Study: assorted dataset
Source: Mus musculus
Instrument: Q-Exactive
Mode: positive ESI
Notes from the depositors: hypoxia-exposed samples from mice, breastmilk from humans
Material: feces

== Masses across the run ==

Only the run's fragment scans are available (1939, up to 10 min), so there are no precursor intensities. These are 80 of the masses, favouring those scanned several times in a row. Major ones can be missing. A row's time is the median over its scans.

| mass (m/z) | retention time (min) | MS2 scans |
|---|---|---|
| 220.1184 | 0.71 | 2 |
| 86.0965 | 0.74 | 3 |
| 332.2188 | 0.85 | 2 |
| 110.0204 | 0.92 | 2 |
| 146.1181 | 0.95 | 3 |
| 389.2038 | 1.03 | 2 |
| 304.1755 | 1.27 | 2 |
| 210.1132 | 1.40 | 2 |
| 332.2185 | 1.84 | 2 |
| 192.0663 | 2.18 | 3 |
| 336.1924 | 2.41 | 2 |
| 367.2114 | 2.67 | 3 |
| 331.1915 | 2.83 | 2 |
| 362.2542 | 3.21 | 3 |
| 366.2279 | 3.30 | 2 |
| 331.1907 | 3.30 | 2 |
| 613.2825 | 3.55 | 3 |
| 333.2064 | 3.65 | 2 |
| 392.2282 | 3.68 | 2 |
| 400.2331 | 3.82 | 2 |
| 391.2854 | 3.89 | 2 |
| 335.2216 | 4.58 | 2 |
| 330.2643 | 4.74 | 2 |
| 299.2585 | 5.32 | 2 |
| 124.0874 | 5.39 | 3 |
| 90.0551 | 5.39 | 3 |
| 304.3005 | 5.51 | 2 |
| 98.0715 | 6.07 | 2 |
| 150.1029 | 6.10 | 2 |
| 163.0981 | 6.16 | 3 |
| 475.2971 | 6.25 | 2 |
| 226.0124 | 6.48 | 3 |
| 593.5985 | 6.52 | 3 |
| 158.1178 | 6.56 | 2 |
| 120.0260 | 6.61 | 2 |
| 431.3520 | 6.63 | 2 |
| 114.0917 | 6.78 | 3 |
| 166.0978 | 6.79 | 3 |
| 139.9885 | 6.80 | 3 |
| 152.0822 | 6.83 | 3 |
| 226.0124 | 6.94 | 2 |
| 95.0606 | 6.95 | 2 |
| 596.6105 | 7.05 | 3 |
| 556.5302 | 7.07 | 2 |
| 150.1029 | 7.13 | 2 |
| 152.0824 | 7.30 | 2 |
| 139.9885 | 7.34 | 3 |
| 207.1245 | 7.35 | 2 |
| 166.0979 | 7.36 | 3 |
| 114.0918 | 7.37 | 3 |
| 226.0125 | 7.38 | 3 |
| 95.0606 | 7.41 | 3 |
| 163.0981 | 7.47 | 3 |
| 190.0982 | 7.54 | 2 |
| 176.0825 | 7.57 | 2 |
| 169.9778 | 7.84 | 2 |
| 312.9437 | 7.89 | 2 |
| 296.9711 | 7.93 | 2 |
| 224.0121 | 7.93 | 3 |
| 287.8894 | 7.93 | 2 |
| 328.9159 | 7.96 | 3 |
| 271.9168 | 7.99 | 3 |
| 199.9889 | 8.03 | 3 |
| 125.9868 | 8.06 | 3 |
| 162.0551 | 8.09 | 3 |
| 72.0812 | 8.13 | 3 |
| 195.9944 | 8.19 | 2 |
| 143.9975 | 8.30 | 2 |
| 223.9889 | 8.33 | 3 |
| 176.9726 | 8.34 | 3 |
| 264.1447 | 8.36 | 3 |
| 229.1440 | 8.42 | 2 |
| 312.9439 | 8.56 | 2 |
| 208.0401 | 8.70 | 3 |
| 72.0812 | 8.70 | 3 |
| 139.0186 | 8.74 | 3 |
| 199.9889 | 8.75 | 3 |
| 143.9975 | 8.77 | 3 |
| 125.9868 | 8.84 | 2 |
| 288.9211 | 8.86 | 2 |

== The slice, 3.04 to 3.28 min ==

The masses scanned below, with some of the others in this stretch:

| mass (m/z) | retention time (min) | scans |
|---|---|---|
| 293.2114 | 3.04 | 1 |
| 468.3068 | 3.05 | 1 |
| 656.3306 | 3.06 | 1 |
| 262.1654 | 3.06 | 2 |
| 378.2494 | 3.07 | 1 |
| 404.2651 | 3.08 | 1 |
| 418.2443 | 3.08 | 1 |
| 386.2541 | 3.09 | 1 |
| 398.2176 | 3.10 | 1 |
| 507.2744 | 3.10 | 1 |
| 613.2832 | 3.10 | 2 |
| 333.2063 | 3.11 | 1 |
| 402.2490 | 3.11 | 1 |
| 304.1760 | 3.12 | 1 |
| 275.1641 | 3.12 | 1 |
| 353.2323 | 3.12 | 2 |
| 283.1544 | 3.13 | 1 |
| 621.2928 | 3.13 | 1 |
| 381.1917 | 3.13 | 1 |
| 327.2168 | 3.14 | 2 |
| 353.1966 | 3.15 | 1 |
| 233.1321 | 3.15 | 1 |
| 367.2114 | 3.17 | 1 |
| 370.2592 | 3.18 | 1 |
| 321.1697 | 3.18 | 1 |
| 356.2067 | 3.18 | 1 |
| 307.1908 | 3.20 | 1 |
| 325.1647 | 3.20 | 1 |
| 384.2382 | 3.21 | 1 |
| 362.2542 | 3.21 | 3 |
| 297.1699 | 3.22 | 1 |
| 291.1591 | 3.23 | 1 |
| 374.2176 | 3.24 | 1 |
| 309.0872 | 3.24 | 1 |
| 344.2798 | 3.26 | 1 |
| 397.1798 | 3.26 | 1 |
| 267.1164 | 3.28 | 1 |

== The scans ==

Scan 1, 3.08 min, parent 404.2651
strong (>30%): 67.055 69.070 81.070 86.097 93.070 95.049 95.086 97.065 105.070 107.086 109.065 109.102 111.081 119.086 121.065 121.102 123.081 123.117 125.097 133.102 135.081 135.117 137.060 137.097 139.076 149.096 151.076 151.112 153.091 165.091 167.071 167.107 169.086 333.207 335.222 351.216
Ion formula C20H38NO7+; adduct and structure open.
Peak assignments: 351.216: C20H31O5+ (loss of 2 H2O + NH3); 333.207: C20H29O4+; 169.086: C9H13O3+; 167.107: C10H15O2+; 167.071: C9H11O3+; 165.091: C10H13O2+; 153.091: C9H13O2+; 151.112: C10H15O+; 151.076: C9H11O2+; 149.096: C10H13O+; 139.076: C8H11O2+; 137.097: C9H13O+; 137.060: C8H9O2+; 135.117: C10H15+; 135.081: C9H11O+; 125.097: C8H13O+; 123.117: C9H15+; 123.081: C8H11O+; 121.065: C8H9O+; 119.086: C9H11+; 111.081: C7H11O+; 109.102: C8H13+; 109.065: C7H9O+; 107.086: C8H11+; 105.070: C8H9+; 97.065: C6H9O+; 95.086: C7H11+; 95.049: C6H7O+; 93.070: C7H9+; 81.070: C6H9+; 69.070: C5H9+; 67.055: C5H7+

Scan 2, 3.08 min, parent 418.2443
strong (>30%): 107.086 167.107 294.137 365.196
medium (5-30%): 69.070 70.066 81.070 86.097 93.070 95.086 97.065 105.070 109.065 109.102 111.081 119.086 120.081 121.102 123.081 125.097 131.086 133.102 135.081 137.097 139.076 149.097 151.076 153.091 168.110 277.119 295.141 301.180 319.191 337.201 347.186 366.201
Ion formula C20H36NO8+; adduct and structure open.
Peak assignments: 365.196: C20H29O6+ (loss of 2 H2O + NH3); 347.186: C20H27O5+; 337.201: C19H29O5+; 319.191: C19H27O4+; 301.180: C19H25O3+; 167.107: C10H15O2+; 153.091: C9H13O2+; 151.076: C9H11O2+; 149.097: C10H13O+; 139.076: C8H11O2+; 137.097: C9H13O+; 135.081: C9H11O+; 131.086: C10H11+; 125.097: C8H13O+; 123.081: C8H11O+; 119.086: C9H11+; 111.081: C7H11O+; 109.102: C8H13+; 109.065: C7H9O+; 107.086: C8H11+; 105.070: C8H9+; 97.065: C6H9O+; 95.086: C7H11+; 93.070: C7H9+; 81.070: C6H9+; 69.070: C5H9+

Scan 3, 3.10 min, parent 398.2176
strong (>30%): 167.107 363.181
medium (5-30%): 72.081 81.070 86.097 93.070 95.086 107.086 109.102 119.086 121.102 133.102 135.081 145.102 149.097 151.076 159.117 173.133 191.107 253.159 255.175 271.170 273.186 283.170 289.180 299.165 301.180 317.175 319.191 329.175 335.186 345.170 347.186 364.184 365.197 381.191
Ion formula C20H32NO7+; adduct and structure open.
Peak assignments: 381.191: C20H29O7+ (loss of NH3); 363.181: C20H27O6+ (loss of H2O + NH3); 345.170: C20H25O5+ (loss of 2 H2O + NH3); 335.186: C19H27O5+ (loss of CH5NO2); 319.191: C19H27O4+ (loss of CH5NO3); 317.175: C19H25O4+; 301.180: C19H25O3+; 299.165: C19H23O3+; 289.180: C18H25O3+; 283.170: C19H23O2+; 273.186: C18H25O2+; 271.170: C18H23O2+; 255.175: C18H23O+; 253.159: C18H21O+; 191.107: C12H15O2+; 173.133: C13H17+; 167.107: C10H15O2+; 159.117: C12H15+; 151.076: C9H11O2+; 149.097: C10H13O+; 145.102: C11H13+; 135.081: C9H11O+; 119.086: C9H11+; 109.102: C8H13+; 107.086: C8H11+; 95.086: C7H11+; 93.070: C7H9+; 81.070: C6H9+

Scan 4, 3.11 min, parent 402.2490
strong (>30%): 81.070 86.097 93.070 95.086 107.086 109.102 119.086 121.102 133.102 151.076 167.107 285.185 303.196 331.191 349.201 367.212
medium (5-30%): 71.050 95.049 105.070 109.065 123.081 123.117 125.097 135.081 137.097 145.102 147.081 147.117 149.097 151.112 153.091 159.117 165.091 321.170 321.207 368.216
Ion formula C20H36NO7+; adduct and structure open.
Peak assignments: 367.212: C20H31O6+ (loss of H2O + NH3); 349.201: C20H29O5+ (loss of 2 H2O + NH3); 331.191: C20H27O4+; 321.207: C19H29O4+; 321.170: C18H25O5+; 303.196: C19H27O3+; 285.185: C19H25O2+; 167.107: C10H15O2+; 165.091: C10H13O2+; 159.117: C12H15+; 153.091: C9H13O2+; 151.112: C10H15O+; 151.076: C9H11O2+; 149.097: C10H13O+; 147.117: C11H15+; 147.081: C10H11O+; 145.102: C11H13+; 137.097: C9H13O+; 135.081: C9H11O+; 125.097: C8H13O+; 123.117: C9H15+; 123.081: C8H11O+; 119.086: C9H11+; 109.102: C8H13+; 109.065: C7H9O+; 107.086: C8H11+; 105.070: C8H9+; 95.086: C7H11+; 95.049: C6H7O+; 93.070: C7H9+; 81.070: C6H9+; 71.050: C4H7O+

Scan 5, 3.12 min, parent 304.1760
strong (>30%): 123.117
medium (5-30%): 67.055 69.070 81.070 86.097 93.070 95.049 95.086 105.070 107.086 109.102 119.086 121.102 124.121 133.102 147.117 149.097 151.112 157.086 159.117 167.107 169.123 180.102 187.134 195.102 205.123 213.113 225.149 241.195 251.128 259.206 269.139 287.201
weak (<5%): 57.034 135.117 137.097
Ion C14H26NO6+, likely [M+NH4]+ of C14H22O6; structure open.
Peak assignments: 269.139: C14H21O5+ (loss of H2O + NH3); 251.128: C14H19O4+ (loss of 2 H2O + NH3); 225.149: C13H21O3+ (loss of CH5NO3); 213.113: C11H17O4+ (loss of C3H9NO2); 205.123: C13H17O2+; 195.102: C11H15O3+; 187.134: C10H19O3+; 169.123: C10H17O2+; 167.107: C10H15O2+; 159.117: C12H15+; 157.086: C8H13O3+; 151.112: C10H15O+; 149.097: C10H13O+; 147.117: C11H15+; 137.097: C9H13O+; 135.117: C10H15+; 123.117: C9H15+; 119.086: C9H11+; 109.102: C8H13+; 107.086: C8H11+; 105.070: C8H9+; 95.086: C7H11+; 95.049: C6H7O+; 93.070: C7H9+; 81.070: C6H9+; 69.070: C5H9+; 67.055: C5H7+; 57.034: C3H5O+

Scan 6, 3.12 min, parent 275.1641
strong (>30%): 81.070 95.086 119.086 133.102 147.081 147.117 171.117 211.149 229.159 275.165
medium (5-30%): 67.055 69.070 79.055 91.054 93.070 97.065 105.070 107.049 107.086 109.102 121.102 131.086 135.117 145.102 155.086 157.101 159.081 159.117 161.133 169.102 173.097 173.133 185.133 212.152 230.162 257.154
Level 3: related to the [M+H-H2O]+ ion of 7-hydroxy-1,4a-dimethyl-9-oxo-7-propan-2-yl-2,3,4,4b,5,6,10,10a-octahydrophenanthrene-1-carboxylic acid, CC(C)C1(O)C=C2C(=O)CC3C(C)(C(=O)O)CCCC3(C)C2CC1, with -C3H6 (-42.0470 Da). 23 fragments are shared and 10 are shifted. Ion formula C17H23O3+. The link is tentative.
Peak assignments: 275.165: precursor; 257.154: C17H21O2+ (loss of H2O); 229.159: C16H21O+ (loss of CH2O2); 211.149: C16H19+ (loss of CH2O2 + H2O); 185.133: C14H17+ (loss of C3H6O3); 173.133: C13H17+; 173.097: C12H13O+; 171.117: C13H15+; 169.102: C13H13+; 161.133: C12H17+; 159.117: C12H15+; 159.081: C11H11O+; 157.101: C12H13+; 155.086: C12H11+; 147.117: C11H15+; 147.081: C10H11O+; 145.102: C11H13+; 131.086: C10H11+; 119.086: C9H11+; 109.102: C8H13+; 107.086: C8H11+; 107.049: C7H7O+; 105.070: C8H9+; 95.086: C7H11+; 93.070: C7H9+; 91.054: C7H7+; 81.070: C6H9+; 79.055: C6H7+; 67.055: C5H7+

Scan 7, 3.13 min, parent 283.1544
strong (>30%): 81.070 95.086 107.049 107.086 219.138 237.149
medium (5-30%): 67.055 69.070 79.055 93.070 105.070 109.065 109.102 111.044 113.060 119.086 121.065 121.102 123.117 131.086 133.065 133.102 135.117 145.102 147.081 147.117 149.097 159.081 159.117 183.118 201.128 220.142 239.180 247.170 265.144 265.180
Ion C15H23O5+, likely [M+H]+ of C15H22O5; structure open.
Peak assignments: 265.144: C15H21O4+ (loss of H2O); 237.149: C14H21O3+ (loss of CH2O2); 219.138: C14H19O2+ (loss of CH2O2 + H2O); 201.128: C14H17O+; 183.118: C14H15+; 159.117: C12H15+; 149.097: C10H13O+; 147.117: C11H15+; 147.081: C10H11O+; 145.102: C11H13+; 135.117: C10H15+; 133.065: C9H9O+; 131.086: C10H11+; 123.117: C9H15+; 121.065: C8H9O+; 119.086: C9H11+; 113.060: C6H9O2+; 111.044: C6H7O2+; 109.102: C8H13+; 109.065: C7H9O+; 107.086: C8H11+; 107.049: C7H7O+; 105.070: C8H9+; 95.086: C7H11+; 93.070: C7H9+; 81.070: C6H9+; 79.055: C6H7+; 69.070: C5H9+; 67.055: C5H7+

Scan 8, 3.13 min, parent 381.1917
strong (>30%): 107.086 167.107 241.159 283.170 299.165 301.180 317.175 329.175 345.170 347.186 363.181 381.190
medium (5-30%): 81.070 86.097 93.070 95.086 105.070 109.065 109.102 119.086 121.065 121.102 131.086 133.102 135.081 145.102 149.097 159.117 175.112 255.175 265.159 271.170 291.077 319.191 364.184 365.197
Level 4: C20H29O7+.
Peak assignments: 381.190: precursor; 363.181: C20H27O6+ (loss of H2O); 345.170: C20H25O5+ (loss of 2 H2O); 319.191: C19H27O4+ (loss of CH2O3); 317.175: C19H25O4+ (loss of CH2O2 + H2O); 301.180: C19H25O3+ (loss of CH4O4); 299.165: C19H23O3+; 283.170: C19H23O2+; 271.170: C18H23O2+; 265.159: C19H21O+; 255.175: C18H23O+; 241.159: C17H21O+; 175.112: C12H15O+; 167.107: C10H15O2+; 159.117: C12H15+; 149.097: C10H13O+; 145.102: C11H13+; 135.081: C9H11O+; 131.086: C10H11+; 121.065: C8H9O+; 119.086: C9H11+; 109.102: C8H13+; 109.065: C7H9O+; 107.086: C8H11+; 105.070: C8H9+; 95.086: C7H11+; 93.070: C7H9+; 81.070: C6H9+

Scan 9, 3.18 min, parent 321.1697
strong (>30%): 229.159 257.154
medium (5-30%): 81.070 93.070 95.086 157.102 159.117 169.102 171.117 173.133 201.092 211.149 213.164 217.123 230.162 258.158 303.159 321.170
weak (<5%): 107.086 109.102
Ion formula C18H25O5+; adduct and structure open.
Peak assignments: 321.170: precursor; 303.159: C18H23O4+ (loss of H2O); 257.154: C17H21O2+ (loss of CH2O2 + H2O); 229.159: C16H21O+ (loss of C2H4O4); 217.123: C14H17O2+; 213.164: C16H21+; 211.149: C16H19+; 201.092: C13H13O2+; 173.133: C13H17+; 171.117: C13H15+; 169.102: C13H13+; 159.117: C12H15+; 157.102: C12H13+; 109.102: C8H13+; 107.086: C8H11+; 95.086: C7H11+; 93.070: C7H9+; 81.070: C6H9+

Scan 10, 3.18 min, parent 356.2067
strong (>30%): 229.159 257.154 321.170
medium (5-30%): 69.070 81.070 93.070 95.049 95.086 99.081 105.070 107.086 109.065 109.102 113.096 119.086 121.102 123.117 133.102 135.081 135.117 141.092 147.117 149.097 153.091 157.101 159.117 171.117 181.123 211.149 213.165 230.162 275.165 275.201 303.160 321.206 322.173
Ranked ion formulas (unconfirmed): C18H30NO6+, score 0.78. Assuming C18H30NO6+: peaks explained: 321.170 C18H25O5+, 303.160 C18H23O4+, 275.165 C17H23O3+, 257.154 C17H21O2+, 229.159 C16H21O+, 213.165 C16H21+, 211.149 C16H19+, 181.123 C11H17O2+, 171.117 C13H15+, 159.117 C12H15+, 157.101 C12H13+, 153.091 C9H13O2+, 149.097 C10H13O+, 147.117 C11H15+, 141.092 C8H13O2+, 135.117 C10H15+, 135.081 C9H11O+, 123.117 C9H15+, 119.086 C9H11+, 113.096 C7H13O+, 109.102 C8H13+, 109.065 C7H9O+, 107.086 C8H11+, 105.070 C8H9+, 99.081 C6H11O+, 95.086 C7H11+, 95.049 C6H7O+, 93.070 C7H9+, 81.070 C6H9+, 69.070 C5H9+. Precursor loses H2O + NH3 to 321.170.

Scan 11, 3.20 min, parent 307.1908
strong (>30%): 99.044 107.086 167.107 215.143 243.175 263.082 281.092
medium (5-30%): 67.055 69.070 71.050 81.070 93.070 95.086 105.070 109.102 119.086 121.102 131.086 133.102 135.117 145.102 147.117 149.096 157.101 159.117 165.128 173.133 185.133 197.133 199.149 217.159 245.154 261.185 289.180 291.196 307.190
Ion formula C18H27O4+; adduct and structure open.
Peak assignments: 307.190: precursor; 289.180: C18H25O3+ (loss of H2O); 261.185: C17H25O2+ (loss of CH2O2); 245.154: C16H21O2+ (loss of C2H6O2); 243.175: C17H23O+ (loss of CH2O2 + H2O); 217.159: C15H21O+ (loss of C3H6O3); 215.143: C15H19O+ (loss of C3H8O3); 199.149: C15H19+; 197.133: C15H17+; 185.133: C14H17+; 173.133: C13H17+; 167.107: C10H15O2+; 165.128: C11H17O+; 159.117: C12H15+; 157.101: C12H13+; 149.096: C10H13O+; 147.117: C11H15+; 145.102: C11H13+; 135.117: C10H15+; 131.086: C10H11+; 119.086: C9H11+; 109.102: C8H13+; 107.086: C8H11+; 105.070: C8H9+; 99.044: C5H7O2+; 95.086: C7H11+; 93.070: C7H9+; 81.070: C6H9+; 71.050: C4H7O+; 69.070: C5H9+; 67.055: C5H7+

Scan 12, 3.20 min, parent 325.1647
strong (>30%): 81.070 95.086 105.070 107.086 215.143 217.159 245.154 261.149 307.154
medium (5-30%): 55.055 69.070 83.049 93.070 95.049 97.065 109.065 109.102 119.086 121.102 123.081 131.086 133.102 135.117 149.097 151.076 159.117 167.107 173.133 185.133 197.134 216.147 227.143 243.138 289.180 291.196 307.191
Best ion formula, uncertain: C17H25O6+.
Peak assignments: 307.154: C17H23O5+ (loss of H2O); 261.149: C16H21O3+ (loss of CH2O2 + H2O); 245.154: C16H21O2+ (loss of CH4O4); 243.138: C16H19O2+; 227.143: C16H19O+; 217.159: C15H21O+; 215.143: C15H19O+; 197.134: C15H17+; 185.133: C14H17+; 173.133: C13H17+; 167.107: C10H15O2+; 159.117: C12H15+; 151.076: C9H11O2+; 149.097: C10H13O+; 135.117: C10H15+; 131.086: C10H11+; 123.081: C8H11O+; 119.086: C9H11+; 109.102: C8H13+; 109.065: C7H9O+; 107.086: C8H11+; 105.070: C8H9+; 97.065: C6H9O+; 95.086: C7H11+; 95.049: C6H7O+; 93.070: C7H9+; 83.049: C5H7O+; 81.070: C6H9+; 69.070: C5H9+; 55.055: C4H7+

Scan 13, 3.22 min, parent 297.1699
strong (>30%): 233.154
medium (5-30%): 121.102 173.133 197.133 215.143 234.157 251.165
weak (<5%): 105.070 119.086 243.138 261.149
Ion C16H25O5+, likely [M+H]+ of C16H24O5; structure open.
Peak assignments: 261.149: C16H21O3+ (loss of 2 H2O); 251.165: C15H23O3+ (loss of CH2O2); 243.138: C16H19O2+ (loss of 3 H2O); 233.154: C15H21O2+ (loss of CH2O2 + H2O); 215.143: C15H19O+; 197.133: C15H17+; 173.133: C13H17+; 119.086: C9H11+; 105.070: C8H9+

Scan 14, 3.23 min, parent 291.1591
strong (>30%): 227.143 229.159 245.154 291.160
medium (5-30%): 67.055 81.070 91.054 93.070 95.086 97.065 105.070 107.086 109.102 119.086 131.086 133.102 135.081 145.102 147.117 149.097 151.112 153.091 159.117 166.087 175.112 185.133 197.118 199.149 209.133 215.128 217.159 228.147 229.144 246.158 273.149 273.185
Ion formula C17H23O4+; adduct and structure open.
Peak assignments: 291.160: precursor; 273.149: C17H21O3+ (loss of H2O); 245.154: C16H21O2+ (loss of CH2O2); 229.159: C16H21O+ (loss of CH2O3); 227.143: C16H19O+ (loss of CH2O2 + H2O); 217.159: C15H21O+ (loss of C2H2O3); 215.128: C11H19O4+ (loss of C6H4); 209.133: C16H17+; 199.149: C15H19+ (loss of C2H4O4); 197.118: C11H17O3+ (loss of C6H6O); 185.133: C14H17+; 175.112: C12H15O+; 159.117: C12H15+; 153.091: C9H13O2+; 151.112: C10H15O+; 149.097: C10H13O+; 147.117: C11H15+; 145.102: C11H13+; 135.081: C9H11O+; 131.086: C10H11+; 119.086: C9H11+; 109.102: C8H13+; 107.086: C8H11+; 105.070: C8H9+; 97.065: C6H9O+; 95.086: C7H11+; 93.070: C7H9+; 91.054: C7H7+; 81.070: C6H9+; 67.055: C5H7+

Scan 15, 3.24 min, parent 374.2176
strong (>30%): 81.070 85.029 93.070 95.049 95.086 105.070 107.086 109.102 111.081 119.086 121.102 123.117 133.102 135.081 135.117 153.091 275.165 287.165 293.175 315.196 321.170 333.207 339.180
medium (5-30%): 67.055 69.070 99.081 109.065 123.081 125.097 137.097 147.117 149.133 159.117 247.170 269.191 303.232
Precursor loses H2O + NH3 to 339.180. Low-mass fragments fit 159.117 C12H15+, 149.133 C11H17+, 147.117 C11H15+, 137.097 C9H13O+, 135.117 C10H15+, 135.081 C9H11O+, 125.097 C8H13O+, 123.117 C9H15+, 123.081 C8H11O+, 119.086 C9H11+, 111.081 C7H11O+, 109.102 C8H13+, 109.065 C7H9O+, 107.086 C8H11+, 105.070 C8H9+, 99.081 C6H11O+, 95.086 C7H11+, 95.049 C6H7O+, 93.070 C7H9+, 85.029 C4H5O2+, 81.070 C6H9+, 69.070 C5H9+, 67.055 C5H7+.

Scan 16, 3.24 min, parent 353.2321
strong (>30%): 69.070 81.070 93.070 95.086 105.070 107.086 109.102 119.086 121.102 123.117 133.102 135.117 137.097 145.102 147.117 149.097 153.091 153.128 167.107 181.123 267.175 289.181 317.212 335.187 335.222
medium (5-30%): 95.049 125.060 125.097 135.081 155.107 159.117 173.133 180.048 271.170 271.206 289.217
Best ion formula, uncertain: C20H33O5+.
Peak assignments: 335.222: C20H31O4+ (loss of H2O); 317.212: C20H29O3+ (loss of 2 H2O); 289.217: C19H29O2+ (loss of CH2O2 + H2O); 289.181: C18H25O3+; 271.206: C19H27O+; 271.170: C18H23O2+; 267.175: C19H23O+; 181.123: C11H17O2+; 173.133: C13H17+; 167.107: C10H15O2+; 159.117: C12H15+; 155.107: C9H15O2+; 153.128: C10H17O+; 153.091: C9H13O2+; 149.097: C10H13O+; 147.117: C11H15+; 145.102: C11H13+; 137.097: C9H13O+; 135.117: C10H15+; 135.081: C9H11O+; 125.097: C8H13O+; 125.060: C7H9O2+; 123.117: C9H15+; 119.086: C9H11+; 109.102: C8H13+; 107.086: C8H11+; 105.070: C8H9+; 95.086: C7H11+; 95.049: C6H7O+; 93.070: C7H9+; 81.070: C6H9+; 69.070: C5H9+

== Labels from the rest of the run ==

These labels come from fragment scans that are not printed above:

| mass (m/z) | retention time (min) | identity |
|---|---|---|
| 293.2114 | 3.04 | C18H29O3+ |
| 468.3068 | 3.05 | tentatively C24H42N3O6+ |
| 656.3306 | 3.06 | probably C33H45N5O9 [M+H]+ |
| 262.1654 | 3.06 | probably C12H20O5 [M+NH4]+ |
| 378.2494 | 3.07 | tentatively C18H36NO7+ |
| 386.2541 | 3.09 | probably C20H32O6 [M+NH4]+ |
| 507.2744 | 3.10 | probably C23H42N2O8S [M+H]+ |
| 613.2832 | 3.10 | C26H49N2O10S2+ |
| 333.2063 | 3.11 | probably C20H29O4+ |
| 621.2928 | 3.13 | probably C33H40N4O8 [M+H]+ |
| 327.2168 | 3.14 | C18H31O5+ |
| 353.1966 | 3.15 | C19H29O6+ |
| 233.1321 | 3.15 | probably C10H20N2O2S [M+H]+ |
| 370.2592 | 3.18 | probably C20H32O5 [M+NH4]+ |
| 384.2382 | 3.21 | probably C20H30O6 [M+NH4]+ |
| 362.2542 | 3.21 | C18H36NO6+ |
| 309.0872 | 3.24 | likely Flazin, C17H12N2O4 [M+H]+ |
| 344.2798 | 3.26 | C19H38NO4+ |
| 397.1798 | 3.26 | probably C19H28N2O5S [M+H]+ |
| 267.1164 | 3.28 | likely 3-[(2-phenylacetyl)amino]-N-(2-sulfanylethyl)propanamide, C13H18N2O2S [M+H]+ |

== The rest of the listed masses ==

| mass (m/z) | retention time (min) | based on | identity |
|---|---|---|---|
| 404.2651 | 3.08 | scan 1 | C20H38NO7+ |
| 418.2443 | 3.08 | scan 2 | C20H36NO8+ |
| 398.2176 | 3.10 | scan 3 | C20H32NO7+ |
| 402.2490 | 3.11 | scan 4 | C20H36NO7+ |
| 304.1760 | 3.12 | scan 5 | probably C14H22O6 [M+NH4]+ |
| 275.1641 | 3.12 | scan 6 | C17H23O3+ |
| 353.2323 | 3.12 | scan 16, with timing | probably [M+H]+ of the molecule that gives 370.2592 (C20H32O5) |
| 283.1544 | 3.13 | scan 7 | probably C15H22O5 [M+H]+ |
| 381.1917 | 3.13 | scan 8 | C20H29O7+ |
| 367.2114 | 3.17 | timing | probably [M+H]+ of the molecule that gives 384.2382 (C20H30O6) |
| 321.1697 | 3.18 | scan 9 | C18H25O5+ |
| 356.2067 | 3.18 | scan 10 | unknown |
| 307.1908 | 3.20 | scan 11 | C18H27O4+ |
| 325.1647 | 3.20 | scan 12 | tentatively C17H25O6+ |
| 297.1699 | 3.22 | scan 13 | probably C16H24O5 [M+H]+ |
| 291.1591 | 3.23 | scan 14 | C17H23O4+ |
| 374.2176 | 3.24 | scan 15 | unknown |

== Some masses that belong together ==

- At 3.18 min, 2 masses probably come from one molecule, C20H32O5: 370.2592 [M+NH4]+ and 353.2323 [M+H]+.
- At 3.21 min, 2 masses probably come from one molecule, C20H30O6: 384.2382 [M+NH4]+ and 367.2114 [M+H]+.